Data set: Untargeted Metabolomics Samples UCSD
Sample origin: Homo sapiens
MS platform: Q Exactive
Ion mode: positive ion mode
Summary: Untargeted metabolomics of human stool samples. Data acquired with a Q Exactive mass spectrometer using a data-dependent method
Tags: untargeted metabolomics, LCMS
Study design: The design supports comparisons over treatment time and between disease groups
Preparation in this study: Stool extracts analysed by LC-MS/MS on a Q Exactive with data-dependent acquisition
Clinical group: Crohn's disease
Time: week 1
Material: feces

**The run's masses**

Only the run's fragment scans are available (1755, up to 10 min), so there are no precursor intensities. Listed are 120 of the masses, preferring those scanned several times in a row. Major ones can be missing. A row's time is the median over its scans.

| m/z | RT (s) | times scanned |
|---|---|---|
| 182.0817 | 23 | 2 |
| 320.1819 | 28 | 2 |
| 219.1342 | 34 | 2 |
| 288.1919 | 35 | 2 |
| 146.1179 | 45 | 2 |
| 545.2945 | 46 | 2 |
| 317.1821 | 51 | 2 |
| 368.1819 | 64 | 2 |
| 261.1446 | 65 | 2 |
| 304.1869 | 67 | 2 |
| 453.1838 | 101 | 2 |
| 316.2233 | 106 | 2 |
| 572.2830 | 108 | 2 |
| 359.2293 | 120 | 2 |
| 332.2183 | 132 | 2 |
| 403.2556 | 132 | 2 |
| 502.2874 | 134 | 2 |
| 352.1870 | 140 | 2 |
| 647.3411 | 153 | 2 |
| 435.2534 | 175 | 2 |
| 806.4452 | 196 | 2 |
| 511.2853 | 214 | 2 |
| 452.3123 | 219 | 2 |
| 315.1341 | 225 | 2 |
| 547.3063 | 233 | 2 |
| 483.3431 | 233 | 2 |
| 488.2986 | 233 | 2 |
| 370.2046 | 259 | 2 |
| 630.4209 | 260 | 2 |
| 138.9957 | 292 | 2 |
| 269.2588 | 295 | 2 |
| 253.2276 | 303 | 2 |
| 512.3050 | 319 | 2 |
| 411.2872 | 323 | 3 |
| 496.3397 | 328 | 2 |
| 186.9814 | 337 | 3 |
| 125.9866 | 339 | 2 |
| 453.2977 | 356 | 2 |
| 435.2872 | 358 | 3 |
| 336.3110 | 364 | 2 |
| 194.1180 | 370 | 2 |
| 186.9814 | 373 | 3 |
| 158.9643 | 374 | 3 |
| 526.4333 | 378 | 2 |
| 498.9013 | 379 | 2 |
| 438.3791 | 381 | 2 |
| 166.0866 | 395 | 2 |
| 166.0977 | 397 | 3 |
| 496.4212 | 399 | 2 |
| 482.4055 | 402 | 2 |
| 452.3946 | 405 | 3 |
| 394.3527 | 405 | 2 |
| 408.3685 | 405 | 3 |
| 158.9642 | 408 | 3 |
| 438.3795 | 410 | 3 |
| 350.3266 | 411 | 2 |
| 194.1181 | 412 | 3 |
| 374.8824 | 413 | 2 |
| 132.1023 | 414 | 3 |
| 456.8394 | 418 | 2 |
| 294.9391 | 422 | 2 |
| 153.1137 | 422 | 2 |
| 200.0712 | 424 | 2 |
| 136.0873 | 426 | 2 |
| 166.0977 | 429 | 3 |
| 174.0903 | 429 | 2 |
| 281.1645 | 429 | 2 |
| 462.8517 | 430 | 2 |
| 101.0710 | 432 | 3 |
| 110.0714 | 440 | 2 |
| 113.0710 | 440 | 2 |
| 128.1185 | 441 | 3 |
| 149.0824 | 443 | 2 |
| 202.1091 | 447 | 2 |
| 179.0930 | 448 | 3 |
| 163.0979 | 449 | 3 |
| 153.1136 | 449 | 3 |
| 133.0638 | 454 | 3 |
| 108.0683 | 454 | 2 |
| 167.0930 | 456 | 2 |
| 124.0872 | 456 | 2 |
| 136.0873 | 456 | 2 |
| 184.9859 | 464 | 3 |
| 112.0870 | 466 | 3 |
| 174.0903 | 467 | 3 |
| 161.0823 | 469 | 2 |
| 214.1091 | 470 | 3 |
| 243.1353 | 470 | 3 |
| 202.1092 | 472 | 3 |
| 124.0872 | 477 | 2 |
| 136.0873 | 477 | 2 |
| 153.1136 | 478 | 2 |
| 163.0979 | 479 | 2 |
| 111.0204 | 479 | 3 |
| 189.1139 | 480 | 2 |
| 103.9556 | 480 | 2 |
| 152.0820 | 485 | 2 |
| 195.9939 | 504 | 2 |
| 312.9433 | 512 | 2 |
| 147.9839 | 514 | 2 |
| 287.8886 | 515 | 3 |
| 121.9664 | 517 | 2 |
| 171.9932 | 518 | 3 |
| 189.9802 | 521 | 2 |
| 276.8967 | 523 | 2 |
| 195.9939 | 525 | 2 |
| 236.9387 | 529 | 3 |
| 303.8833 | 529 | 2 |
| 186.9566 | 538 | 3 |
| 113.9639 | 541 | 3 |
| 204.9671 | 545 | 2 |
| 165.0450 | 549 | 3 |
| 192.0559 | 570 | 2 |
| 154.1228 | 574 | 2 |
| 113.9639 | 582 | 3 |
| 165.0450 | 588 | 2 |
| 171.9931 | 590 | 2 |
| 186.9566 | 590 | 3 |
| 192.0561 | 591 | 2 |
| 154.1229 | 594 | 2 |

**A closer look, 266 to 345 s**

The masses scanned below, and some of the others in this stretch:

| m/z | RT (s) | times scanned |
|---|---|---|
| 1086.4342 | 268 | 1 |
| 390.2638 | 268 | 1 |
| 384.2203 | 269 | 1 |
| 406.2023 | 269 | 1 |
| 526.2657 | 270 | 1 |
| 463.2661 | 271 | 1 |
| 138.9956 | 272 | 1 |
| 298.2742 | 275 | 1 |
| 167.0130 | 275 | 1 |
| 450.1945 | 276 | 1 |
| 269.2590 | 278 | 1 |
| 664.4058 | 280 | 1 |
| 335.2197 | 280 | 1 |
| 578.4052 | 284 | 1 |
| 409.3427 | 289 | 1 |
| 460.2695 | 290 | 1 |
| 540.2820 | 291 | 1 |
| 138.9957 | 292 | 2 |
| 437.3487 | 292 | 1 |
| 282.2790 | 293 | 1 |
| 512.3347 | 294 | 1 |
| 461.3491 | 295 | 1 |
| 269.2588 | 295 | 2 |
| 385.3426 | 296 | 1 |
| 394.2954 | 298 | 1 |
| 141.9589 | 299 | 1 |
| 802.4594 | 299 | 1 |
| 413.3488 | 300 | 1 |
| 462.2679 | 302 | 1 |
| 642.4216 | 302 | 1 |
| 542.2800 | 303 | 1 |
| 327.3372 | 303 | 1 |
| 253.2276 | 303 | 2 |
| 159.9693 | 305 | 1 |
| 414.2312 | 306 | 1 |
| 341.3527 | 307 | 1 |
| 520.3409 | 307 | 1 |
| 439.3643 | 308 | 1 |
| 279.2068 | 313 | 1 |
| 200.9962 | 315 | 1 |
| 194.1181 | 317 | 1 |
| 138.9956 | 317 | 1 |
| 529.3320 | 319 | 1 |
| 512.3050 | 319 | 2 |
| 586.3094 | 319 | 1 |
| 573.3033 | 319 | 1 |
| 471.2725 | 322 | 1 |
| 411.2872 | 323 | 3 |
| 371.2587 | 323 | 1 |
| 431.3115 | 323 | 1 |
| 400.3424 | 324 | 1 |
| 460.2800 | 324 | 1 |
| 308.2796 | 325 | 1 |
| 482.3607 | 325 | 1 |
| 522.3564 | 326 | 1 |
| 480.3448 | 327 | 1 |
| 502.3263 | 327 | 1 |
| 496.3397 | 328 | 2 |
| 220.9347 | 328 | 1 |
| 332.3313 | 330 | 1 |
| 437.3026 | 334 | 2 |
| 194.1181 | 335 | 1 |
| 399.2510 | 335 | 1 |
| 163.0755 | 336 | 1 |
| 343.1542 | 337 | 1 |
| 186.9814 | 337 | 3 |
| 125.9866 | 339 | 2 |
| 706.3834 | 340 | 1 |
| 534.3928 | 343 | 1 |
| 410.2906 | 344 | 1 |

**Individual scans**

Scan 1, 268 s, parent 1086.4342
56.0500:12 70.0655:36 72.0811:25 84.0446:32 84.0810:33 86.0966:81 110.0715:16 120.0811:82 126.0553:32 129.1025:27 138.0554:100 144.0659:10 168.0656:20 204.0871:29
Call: Fragments with one fitting formula: 168.0656 C8H10NO3+, 144.0659 C6H10NO3+, 138.0554 C7H8NO2+, 129.1025 C6H13N2O+, 126.0553 C6H8NO2+, 120.0811 C8H10N+, 110.0715 C5H8N3+, 86.0966 C5H12N+, 84.0810 C5H10N+, 84.0446 C4H6NO+, 72.0811 C4H10N+, 70.0655 C4H8N+, 56.0500 C3H6N+. Possible markers: 120.0811 (phenylalanine immonium), 110.0715 (histidine immonium), 86.0966 (leucine or isoleucine immonium).

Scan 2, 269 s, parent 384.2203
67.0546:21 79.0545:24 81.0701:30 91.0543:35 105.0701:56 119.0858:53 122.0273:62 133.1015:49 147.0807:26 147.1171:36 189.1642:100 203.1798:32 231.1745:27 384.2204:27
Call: C20H34NO4S+; most likely C20H33NO4S as [M+H]+. No structure assigned. (p = 0.72).
Peak assignments: 384.2204 C20H34NO4S+ precursor; 231.1745 C16H23O+; 203.1798 C15H23+; 189.1642 C14H21+; 147.1171 C11H15+; 147.0807 C10H11O+; 133.1015 C10H13+; 122.0273 C3H8NO2S+; 119.0858 C9H11+; 105.0701 C8H9+; 91.0543 C7H7+; 81.0701 C6H9+; 79.0545 C6H7+; 67.0546 C5H7+

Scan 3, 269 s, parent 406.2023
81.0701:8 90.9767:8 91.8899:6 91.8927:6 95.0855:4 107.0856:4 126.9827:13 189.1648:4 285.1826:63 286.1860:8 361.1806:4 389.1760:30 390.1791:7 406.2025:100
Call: Elutes with scan 2, and together they fit one molecule, C20H33NO4S, as [M+H]+ there and [M+Na]+ here. That would make the ion C20H33NNaO4S+.
Peak assignments: 406.2025 C20H33NNaO4S+ precursor; 389.1760 C20H30NaO4S+ (NH3 lost); 361.1806 C19H30NaO3S+ (CH3NO lost); 285.1826 C17H26NaO2+; 189.1648 C14H21+; 126.9827 C3H4NaO2S+; 107.0856 C8H11+; 95.0855 C7H11+; 81.0701 C6H9+

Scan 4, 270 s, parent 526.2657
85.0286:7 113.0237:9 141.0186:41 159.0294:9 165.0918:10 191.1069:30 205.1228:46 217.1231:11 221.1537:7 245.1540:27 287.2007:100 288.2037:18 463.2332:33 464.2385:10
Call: C26H40NO10+; most likely C26H36O10 as [M+NH4]+. No structure assigned. (p = 0.85). Class: Prenol lipids.
Peak assignments: 463.2332 C25H35O8+ (CH5NO2 lost); 287.2007 C19H27O2+; 245.1540 C16H21O2+; 221.1537 C14H21O2+; 217.1231 C14H17O2+; 205.1228 C13H17O2+; 191.1069 C12H15O2+; 165.0918 C10H13O2+; 159.0294 C6H7O5+; 141.0186 C6H5O4+; 113.0237 C5H5O3+; 85.0286 C4H5O2+

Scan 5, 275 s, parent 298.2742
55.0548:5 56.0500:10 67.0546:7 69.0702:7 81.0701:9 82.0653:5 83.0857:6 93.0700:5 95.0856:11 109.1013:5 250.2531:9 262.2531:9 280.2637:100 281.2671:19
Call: The ion is C18H36NO2+. (p = 1.00).
Peak assignments: 280.2637 C18H34NO+ (H2O lost); 262.2531 C18H32N+ (2 H2O lost); 250.2531 C17H32N+ (CH4O2 lost); 109.1013 C8H13+; 95.0856 C7H11+; 93.0700 C7H9+; 83.0857 C6H11+; 82.0653 C5H8N+; 81.0701 C6H9+; 69.0702 C5H9+; 67.0546 C5H7+; 56.0500 C3H6N+; 55.0548 C4H7+

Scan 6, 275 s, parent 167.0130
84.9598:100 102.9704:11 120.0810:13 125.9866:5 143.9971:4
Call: Probably not a sample metabolite as such: calcium adduct ion, CaC5H7N2O2+. (p = 0.86)

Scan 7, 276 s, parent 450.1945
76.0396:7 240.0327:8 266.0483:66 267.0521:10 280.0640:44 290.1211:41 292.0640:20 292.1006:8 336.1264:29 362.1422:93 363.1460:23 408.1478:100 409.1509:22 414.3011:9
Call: Ion formula probably C23H32NO6S+. (p = 0.75).
Peak assignments: 408.1478 C20H26NO6S+ (C3H6 lost); 362.1422 C19H24NO4S+ (C4H8O2 lost); 336.1264 C17H22NO4S+; 292.1006 C15H18NO3S+; 292.0640 C14H14NO4S+; 290.1211 C16H20NO2S+; 280.0640 C13H14NO4S+; 266.0483 C12H12NO4S+; 240.0327 C10H10NO4S+; 76.0396 C2H6NO2+

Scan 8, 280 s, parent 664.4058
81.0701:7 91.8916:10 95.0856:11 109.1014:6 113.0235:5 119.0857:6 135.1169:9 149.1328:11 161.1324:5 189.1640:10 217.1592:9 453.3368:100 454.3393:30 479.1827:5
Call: [M+NH4]+ of C36H54O10; probably CC1(C(=O)O)CCC2(C)CCC3(C)C(=CC(=O)C4C5(C)CCC(OC6OC(C(=O)O)C(O)C(O)C6O)C(C)(C)C5CCC43C)C2C1 or a near isomer. (p = 0.83).
Candidates for C36H54O10 [M+NH4]+, with the chance of each: 0.39 CC1(C(=O)O)CCC2(C)CCC3(C)C(=CC(=O)C4C5(C)CCC(OC6OC(C(=O)O)C(O)C(O)C6O)C(C)(C)C5CCC43C)C2C1; 0.17 CC1(C(=O)O)CCC2(C)CCC3(C)C(=CC(=O)C4C5(C)CCC(OC(=O)C(=O)C(O)C(O)C(O)CO)C(C)(C)C5CCC43C)C2C1; 0.08 CC1(C)CCC2(C(=O)O)CCC3(C)C(=CCC4C5(C)CCC(OC(=O)C6OC(O)C(O)C(O)C6O)C(C)(C=O)C5CCC43C)C2C1; 0.04 CC1(C(=O)O)CC(=O)C2(C)CCC3(C)C(=CCC4C5(C)CCC(OC6OC(C(=O)O)C(O)C(O)C6O)C(C)(C)C5CCC43C)C2C1; 0.32 none of these
Peak assignments: 453.3368 C30H45O3+; 217.1592 C15H21O+; 189.1640 C14H21+; 161.1324 C12H17+; 149.1328 C11H17+; 135.1169 C10H15+; 119.0857 C9H11+; 113.0235 C5H5O3+; 109.1014 C8H13+; 95.0856 C7H11+; 81.0701 C6H9+

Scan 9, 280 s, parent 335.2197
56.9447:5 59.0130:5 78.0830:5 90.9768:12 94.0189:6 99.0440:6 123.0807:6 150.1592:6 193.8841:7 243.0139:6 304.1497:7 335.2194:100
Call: Ion formula probably C18H32NaO4+. A better scan would help confirm this.

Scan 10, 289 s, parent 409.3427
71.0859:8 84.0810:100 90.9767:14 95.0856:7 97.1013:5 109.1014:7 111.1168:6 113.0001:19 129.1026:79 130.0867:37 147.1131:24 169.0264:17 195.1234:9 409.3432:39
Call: C24H45N2O3+; most likely C24H44N2O3 as [M+H]+. No structure assigned. (p = 0.95). Class: Carboxylic acids and derivatives.
Peak assignments: 409.3432 C24H45N2O3+ precursor; 147.1131 C6H15N2O2+; 130.0867 C6H12NO2+; 129.1026 C6H13N2O+; 111.1168 C8H15+; 109.1014 C8H13+; 97.1013 C7H13+; 95.0856 C7H11+; 84.0810 C5H10N+; 71.0859 C5H11+

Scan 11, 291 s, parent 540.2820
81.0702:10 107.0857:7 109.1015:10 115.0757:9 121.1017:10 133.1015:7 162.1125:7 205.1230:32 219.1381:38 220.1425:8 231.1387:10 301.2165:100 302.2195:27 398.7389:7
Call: C27H42NO10+; most likely C27H38O10 as [M+NH4]+. No structure assigned. (p = 0.92).
Peak assignments: 301.2165 C20H29O2+; 231.1387 C15H19O2+; 219.1381 C14H19O2+; 205.1230 C13H17O2+; 162.1125 C7H16NO3+; 133.1015 C10H13+; 121.1017 C9H13+; 115.0757 C6H11O2+; 109.1015 C8H13+; 107.0857 C8H11+; 81.0702 C6H9+

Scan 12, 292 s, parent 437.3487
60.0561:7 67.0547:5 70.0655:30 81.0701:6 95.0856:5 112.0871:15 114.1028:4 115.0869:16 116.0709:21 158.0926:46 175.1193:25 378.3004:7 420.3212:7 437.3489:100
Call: C24H45N4O3+; most likely C24H44N4O3 as [M+H]+. No structure assigned. (p = 0.99).
Peak assignments: 437.3489 C24H45N4O3+ precursor; 378.3004 C23H40NO3+ (CH5N3 lost); 175.1193 C6H15N4O2+; 158.0926 C6H12N3O2+; 116.0709 C5H10NO2+; 115.0869 C5H11N2O+; 114.1028 C5H12N3+; 112.0871 C5H10N3+; 95.0856 C7H11+; 81.0701 C6H9+; 70.0655 C4H8N+; 67.0547 C5H7+

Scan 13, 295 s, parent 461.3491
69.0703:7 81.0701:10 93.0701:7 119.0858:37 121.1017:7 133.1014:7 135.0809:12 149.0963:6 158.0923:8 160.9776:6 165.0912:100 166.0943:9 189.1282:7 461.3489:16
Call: Fragments with one fitting formula: 165.0912 C10H13O2+, 158.0923 C6H12N3O2+, 149.0963 C10H13O+, 135.0809 C9H11O+, 133.1014 C10H13+, 121.1017 C9H13+, 119.0858 C9H11+, 93.0701 C7H9+, 81.0701 C6H9+, 69.0703 C5H9+. Candidate ion formulas, none certain: C26H45N4O3+, score 0.37.

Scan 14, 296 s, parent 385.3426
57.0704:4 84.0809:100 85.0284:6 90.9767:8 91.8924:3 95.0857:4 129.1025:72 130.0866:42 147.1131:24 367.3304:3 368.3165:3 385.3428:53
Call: Lys-C16:0, C22H44N2O3, [M+H]+, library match (level 2). SMILES CCCCCCCCCCCCCCCC(=O)NC(CCCCN)C(=O)O Ambiguous: CCCCCCCCCCCCCCCC(=O)NCCCCC(N)C(=O)O fits too.
Peak assignments: 385.3428 C22H45N2O3+ precursor; 368.3165 C22H42NO3+ (NH3 lost); 147.1131 C6H15N2O2+; 130.0866 C6H12NO2+; 129.1025 C6H13N2O+; 95.0857 C7H11+; 84.0809 C5H10N+; 57.0704 C4H9+

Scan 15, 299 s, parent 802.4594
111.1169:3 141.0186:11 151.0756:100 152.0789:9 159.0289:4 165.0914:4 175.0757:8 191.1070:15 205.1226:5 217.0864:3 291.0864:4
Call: Fragments with one fitting formula: 151.0756 C9H11O2+, 141.0186 C6H5O4+.

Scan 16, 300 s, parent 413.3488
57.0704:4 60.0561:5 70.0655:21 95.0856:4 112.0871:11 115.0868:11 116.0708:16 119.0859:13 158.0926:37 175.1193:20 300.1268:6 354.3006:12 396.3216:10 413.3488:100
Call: Level 2: C16:0 N-Acyl Arginine | C22H44N4O3 | [M+H]+ | CCCCCCCCCCCCCCCC(=O)NC(CCCN=C(N)N)C(=O)O Branching and double-bond position are not determined by this spectrum.
Peak assignments: 413.3488 C22H45N4O3+ precursor; 396.3216 C22H42N3O3+ (NH3 lost); 354.3006 C21H40NO3+ (CH5N3 lost); 175.1193 C6H15N4O2+; 158.0926 C6H12N3O2+; 116.0708 C5H10NO2+; 115.0868 C5H11N2O+; 112.0871 C5H10N3+; 95.0856 C7H11+; 70.0655 C4H8N+; 57.0704 C4H9+

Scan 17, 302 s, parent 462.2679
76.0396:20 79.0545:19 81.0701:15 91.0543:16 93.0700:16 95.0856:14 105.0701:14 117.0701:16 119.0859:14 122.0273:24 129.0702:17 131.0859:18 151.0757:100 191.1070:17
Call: Formula only (level 4): C26H39NO4S, [M+H]+.
Peak assignments: 191.1070 C12H15O2+; 151.0757 C9H11O2+; 131.0859 C10H11+; 129.0702 C10H9+; 122.0273 C3H8NO2S+; 119.0859 C9H11+; 117.0701 C9H9+; 105.0701 C8H9+; 95.0856 C7H11+; 93.0700 C7H9+; 91.0543 C7H7+; 81.0701 C6H9+; 79.0545 C6H7+; 76.0396 C2H6NO2+

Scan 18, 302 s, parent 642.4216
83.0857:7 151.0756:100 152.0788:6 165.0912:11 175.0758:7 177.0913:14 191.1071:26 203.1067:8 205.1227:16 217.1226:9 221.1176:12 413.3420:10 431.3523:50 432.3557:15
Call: C34H60NO10+; most likely C34H56O10 as [M+NH4]+. No structure assigned. (p = 0.97).
Peak assignments: 431.3523 C28H47O3+; 413.3420 C28H45O2+; 221.1176 C13H17O3+; 217.1226 C14H17O2+; 205.1227 C13H17O2+; 203.1067 C13H15O2+; 191.1071 C12H15O2+; 177.0913 C11H13O2+; 175.0758 C11H11O2+; 165.0912 C10H13O2+; 151.0756 C9H11O2+; 83.0857 C6H11+

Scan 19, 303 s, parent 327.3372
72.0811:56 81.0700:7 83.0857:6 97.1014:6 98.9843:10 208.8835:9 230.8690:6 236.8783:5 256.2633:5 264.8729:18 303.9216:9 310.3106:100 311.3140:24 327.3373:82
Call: Ion formula probably C20H43N2O+. This ion alone may not settle the call. (p = 0.60).
Peak assignments: 327.3373 C20H43N2O+ precursor; 310.3106 C20H40NO+ (NH3 lost); 256.2633 C16H34NO+ (C4H9N lost); 97.1014 C7H13+; 83.0857 C6H11+; 81.0700 C6H9+; 72.0811 C4H10N+

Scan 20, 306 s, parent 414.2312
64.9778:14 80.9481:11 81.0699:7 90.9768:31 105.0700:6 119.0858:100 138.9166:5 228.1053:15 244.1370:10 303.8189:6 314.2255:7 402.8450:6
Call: Fragments with one fitting formula: 119.0858 C9H11+, 105.0700 C8H9+, 81.0699 C6H9+.

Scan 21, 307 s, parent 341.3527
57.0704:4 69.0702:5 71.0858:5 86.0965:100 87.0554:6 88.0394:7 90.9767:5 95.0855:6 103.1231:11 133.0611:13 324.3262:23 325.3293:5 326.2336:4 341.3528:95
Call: C21H45N2O+; most likely C21H44N2O as [M+H]+. No structure assigned. (p = 0.96).
Candidates for C21H44N2O [M+H]+, with the chance of each: 0.11 N-(5-aminopentyl)hexadecanamide, CCCCCCCCCCCCCCCC(=O)NCCCCCN (in silico); 0.89 none of these
Peak assignments: 341.3528 C21H45N2O+ precursor; 324.3262 C21H42NO+ (NH3 lost); 103.1231 C5H15N2+; 95.0855 C7H11+; 87.0554 C3H7N2O+; 86.0965 C5H12N+; 71.0858 C5H11+; 69.0702 C5H9+; 57.0704 C4H9+

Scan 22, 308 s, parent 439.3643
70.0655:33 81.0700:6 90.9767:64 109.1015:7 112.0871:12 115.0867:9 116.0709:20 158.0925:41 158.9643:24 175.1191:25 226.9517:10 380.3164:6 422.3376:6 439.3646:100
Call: C24H47N4O3+; most likely C24H46N4O3 as [M+H]+. No structure assigned. (p = 0.96). Class: Carboxylic acids and derivatives.
Peak assignments: 439.3646 C24H47N4O3+ precursor; 422.3376 C24H44N3O3+ (NH3 lost); 380.3164 C23H42NO3+ (CH5N3 lost); 175.1191 C6H15N4O2+; 158.0925 C6H12N3O2+; 116.0709 C5H10NO2+; 115.0867 C5H11N2O+; 112.0871 C5H10N3+; 109.1015 C8H13+; 81.0700 C6H9+; 70.0655 C4H8N+

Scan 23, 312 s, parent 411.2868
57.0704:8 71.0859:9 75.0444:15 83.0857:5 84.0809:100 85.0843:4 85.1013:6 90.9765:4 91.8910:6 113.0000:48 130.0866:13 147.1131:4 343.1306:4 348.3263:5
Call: Fragments with one fitting formula: 130.0866 C6H12NO2+, 85.1013 C6H13+, 84.0809 C5H10N+, 83.0857 C6H11+, 75.0444 C3H7O2+, 71.0859 C5H11+, 57.0704 C4H9+. Possible markers: 84.0809 (lysine or pipecolate immonium).

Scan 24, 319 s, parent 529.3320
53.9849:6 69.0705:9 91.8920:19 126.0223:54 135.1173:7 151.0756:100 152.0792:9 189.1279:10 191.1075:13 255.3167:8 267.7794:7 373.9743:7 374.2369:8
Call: Fragments with one fitting formula: 151.0756 C9H11O2+, 135.1173 C10H15+, 69.0705 C5H9+.

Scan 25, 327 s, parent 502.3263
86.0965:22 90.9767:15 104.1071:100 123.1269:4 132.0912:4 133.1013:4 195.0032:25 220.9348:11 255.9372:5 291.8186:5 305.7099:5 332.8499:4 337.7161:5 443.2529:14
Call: The ion is C24H50NNaO6P+. (p = 1.00).
Peak assignments: 443.2529 C21H41NaO6P+ (C3H9N lost); 195.0032 C3H9NaO6P+; 133.1013 C10H13+; 104.1071 C5H14NO+; 86.0965 C5H12N+

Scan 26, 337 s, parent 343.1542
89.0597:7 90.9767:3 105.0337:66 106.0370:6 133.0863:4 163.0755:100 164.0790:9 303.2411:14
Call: The ion is C20H23O5+. (p = 1.00). Class: Benzene and substituted derivatives.
Peak assignments: 163.0755 C10H11O2+; 105.0337 C7H5O+

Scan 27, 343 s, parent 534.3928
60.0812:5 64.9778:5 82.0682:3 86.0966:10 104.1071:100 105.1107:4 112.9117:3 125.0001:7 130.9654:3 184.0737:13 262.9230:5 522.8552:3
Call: The ion is C28H57NO6P+. (p = 0.99). Class: Glycerophospholipids.
Peak assignments: 184.0737 C5H15NO4P+; 125.0001 C2H6O4P+; 104.1071 C5H14NO+; 86.0966 C5H12N+; 60.0812 C3H10N+

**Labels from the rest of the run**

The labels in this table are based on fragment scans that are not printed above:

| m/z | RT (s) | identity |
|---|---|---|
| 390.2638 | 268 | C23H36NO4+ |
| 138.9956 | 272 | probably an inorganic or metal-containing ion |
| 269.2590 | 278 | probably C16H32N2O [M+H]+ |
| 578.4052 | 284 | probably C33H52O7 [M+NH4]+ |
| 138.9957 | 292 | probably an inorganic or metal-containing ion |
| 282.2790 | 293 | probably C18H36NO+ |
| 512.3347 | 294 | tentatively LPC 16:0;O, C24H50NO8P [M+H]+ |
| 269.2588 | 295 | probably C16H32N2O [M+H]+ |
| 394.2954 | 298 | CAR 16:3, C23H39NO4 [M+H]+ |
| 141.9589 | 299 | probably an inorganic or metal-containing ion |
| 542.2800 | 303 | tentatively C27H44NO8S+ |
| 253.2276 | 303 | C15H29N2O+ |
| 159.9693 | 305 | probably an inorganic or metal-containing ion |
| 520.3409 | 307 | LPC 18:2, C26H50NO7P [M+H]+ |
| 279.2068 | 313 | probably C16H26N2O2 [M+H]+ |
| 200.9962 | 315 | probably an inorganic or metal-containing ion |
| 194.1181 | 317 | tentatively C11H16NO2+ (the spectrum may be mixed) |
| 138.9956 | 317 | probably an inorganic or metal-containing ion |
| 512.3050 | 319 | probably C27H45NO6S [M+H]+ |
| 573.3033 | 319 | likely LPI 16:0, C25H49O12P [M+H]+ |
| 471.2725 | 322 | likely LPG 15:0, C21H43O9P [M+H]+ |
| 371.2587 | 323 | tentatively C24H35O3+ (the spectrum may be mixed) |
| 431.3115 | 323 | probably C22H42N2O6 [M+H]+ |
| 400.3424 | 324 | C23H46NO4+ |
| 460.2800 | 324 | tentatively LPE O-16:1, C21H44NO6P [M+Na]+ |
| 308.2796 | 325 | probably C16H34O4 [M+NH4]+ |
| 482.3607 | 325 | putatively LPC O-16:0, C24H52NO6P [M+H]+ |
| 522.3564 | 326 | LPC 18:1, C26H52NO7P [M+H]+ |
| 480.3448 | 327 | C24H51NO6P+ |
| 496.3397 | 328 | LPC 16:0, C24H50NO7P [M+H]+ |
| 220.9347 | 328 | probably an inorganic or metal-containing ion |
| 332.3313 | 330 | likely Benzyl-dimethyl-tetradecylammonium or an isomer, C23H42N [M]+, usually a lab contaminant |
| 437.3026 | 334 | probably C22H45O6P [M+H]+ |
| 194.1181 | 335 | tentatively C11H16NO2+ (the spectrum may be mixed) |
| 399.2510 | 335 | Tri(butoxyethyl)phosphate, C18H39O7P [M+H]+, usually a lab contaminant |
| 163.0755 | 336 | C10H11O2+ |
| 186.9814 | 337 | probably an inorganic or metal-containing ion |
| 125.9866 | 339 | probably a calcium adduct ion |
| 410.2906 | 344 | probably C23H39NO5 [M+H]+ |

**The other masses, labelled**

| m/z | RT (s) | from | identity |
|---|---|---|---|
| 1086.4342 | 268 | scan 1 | unknown |
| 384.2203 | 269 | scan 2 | probably C20H33NO4S [M+H]+ |
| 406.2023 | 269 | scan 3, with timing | probably [M+Na]+ of the molecule that gives 384.2203 (C20H33NO4S) |
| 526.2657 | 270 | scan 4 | probably C26H36O10 [M+NH4]+ |
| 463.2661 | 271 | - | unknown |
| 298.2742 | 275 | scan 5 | C18H36NO2+ |
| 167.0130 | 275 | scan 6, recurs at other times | probably a calcium adduct ion (perhaps background, or a peak's tail) |
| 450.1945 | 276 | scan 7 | tentatively C23H32NO6S+ |
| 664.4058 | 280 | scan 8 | likely CC1(C(=O)O)CCC2(C)CCC3(C)C(=CC(=O)C4C5(C)CCC(OC6OC(C(=O)O)C(O)C(O)C6O)C(C)(C)C5CCC43C)C2C1 or an isomer, C36H54O10 [M+NH4]+ |
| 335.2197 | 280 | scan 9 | tentatively C18H32NaO4+ |
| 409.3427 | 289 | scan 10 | probably C24H44N2O3 [M+H]+ |
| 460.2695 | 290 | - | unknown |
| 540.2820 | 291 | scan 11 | probably C27H38O10 [M+NH4]+ |
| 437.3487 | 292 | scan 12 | probably C24H44N4O3 [M+H]+ |
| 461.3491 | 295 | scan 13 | unknown |
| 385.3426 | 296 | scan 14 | putatively Lys-C16:0 or an isomer, C22H44N2O3 [M+H]+ |
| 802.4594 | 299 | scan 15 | unknown |
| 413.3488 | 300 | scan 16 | putatively C16:0 N-Acyl Arginine or an isomer, C22H44N4O3 [M+H]+ |
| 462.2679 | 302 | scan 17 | probably C26H39NO4S [M+H]+ |
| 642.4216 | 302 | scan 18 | probably C34H56O10 [M+NH4]+ |
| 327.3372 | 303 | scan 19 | tentatively C20H43N2O+ |
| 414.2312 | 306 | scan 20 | unknown |
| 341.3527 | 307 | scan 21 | probably C21H44N2O [M+H]+ |
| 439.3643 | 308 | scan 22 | probably C24H46N4O3 [M+H]+ |
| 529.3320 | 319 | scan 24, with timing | probably [M+NH4]+ of the molecule that gives 512.3050 (C27H45NO6S) |
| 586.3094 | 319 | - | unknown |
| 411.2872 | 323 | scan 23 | unknown |
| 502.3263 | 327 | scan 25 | C24H50NNaO6P+ |
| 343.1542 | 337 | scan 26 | C20H23O5+ |
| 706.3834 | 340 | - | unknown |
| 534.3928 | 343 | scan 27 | C28H57NO6P+ |

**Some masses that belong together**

- At 269 s, 2 masses probably come from one molecule, C20H33NO4S: 384.2203 [M+H]+ and 406.2023 [M+Na]+.
- At 319 s, 2 masses probably come from one molecule, C27H45NO6S: 512.3050 [M+H]+ and 529.3320 [M+NH4]+.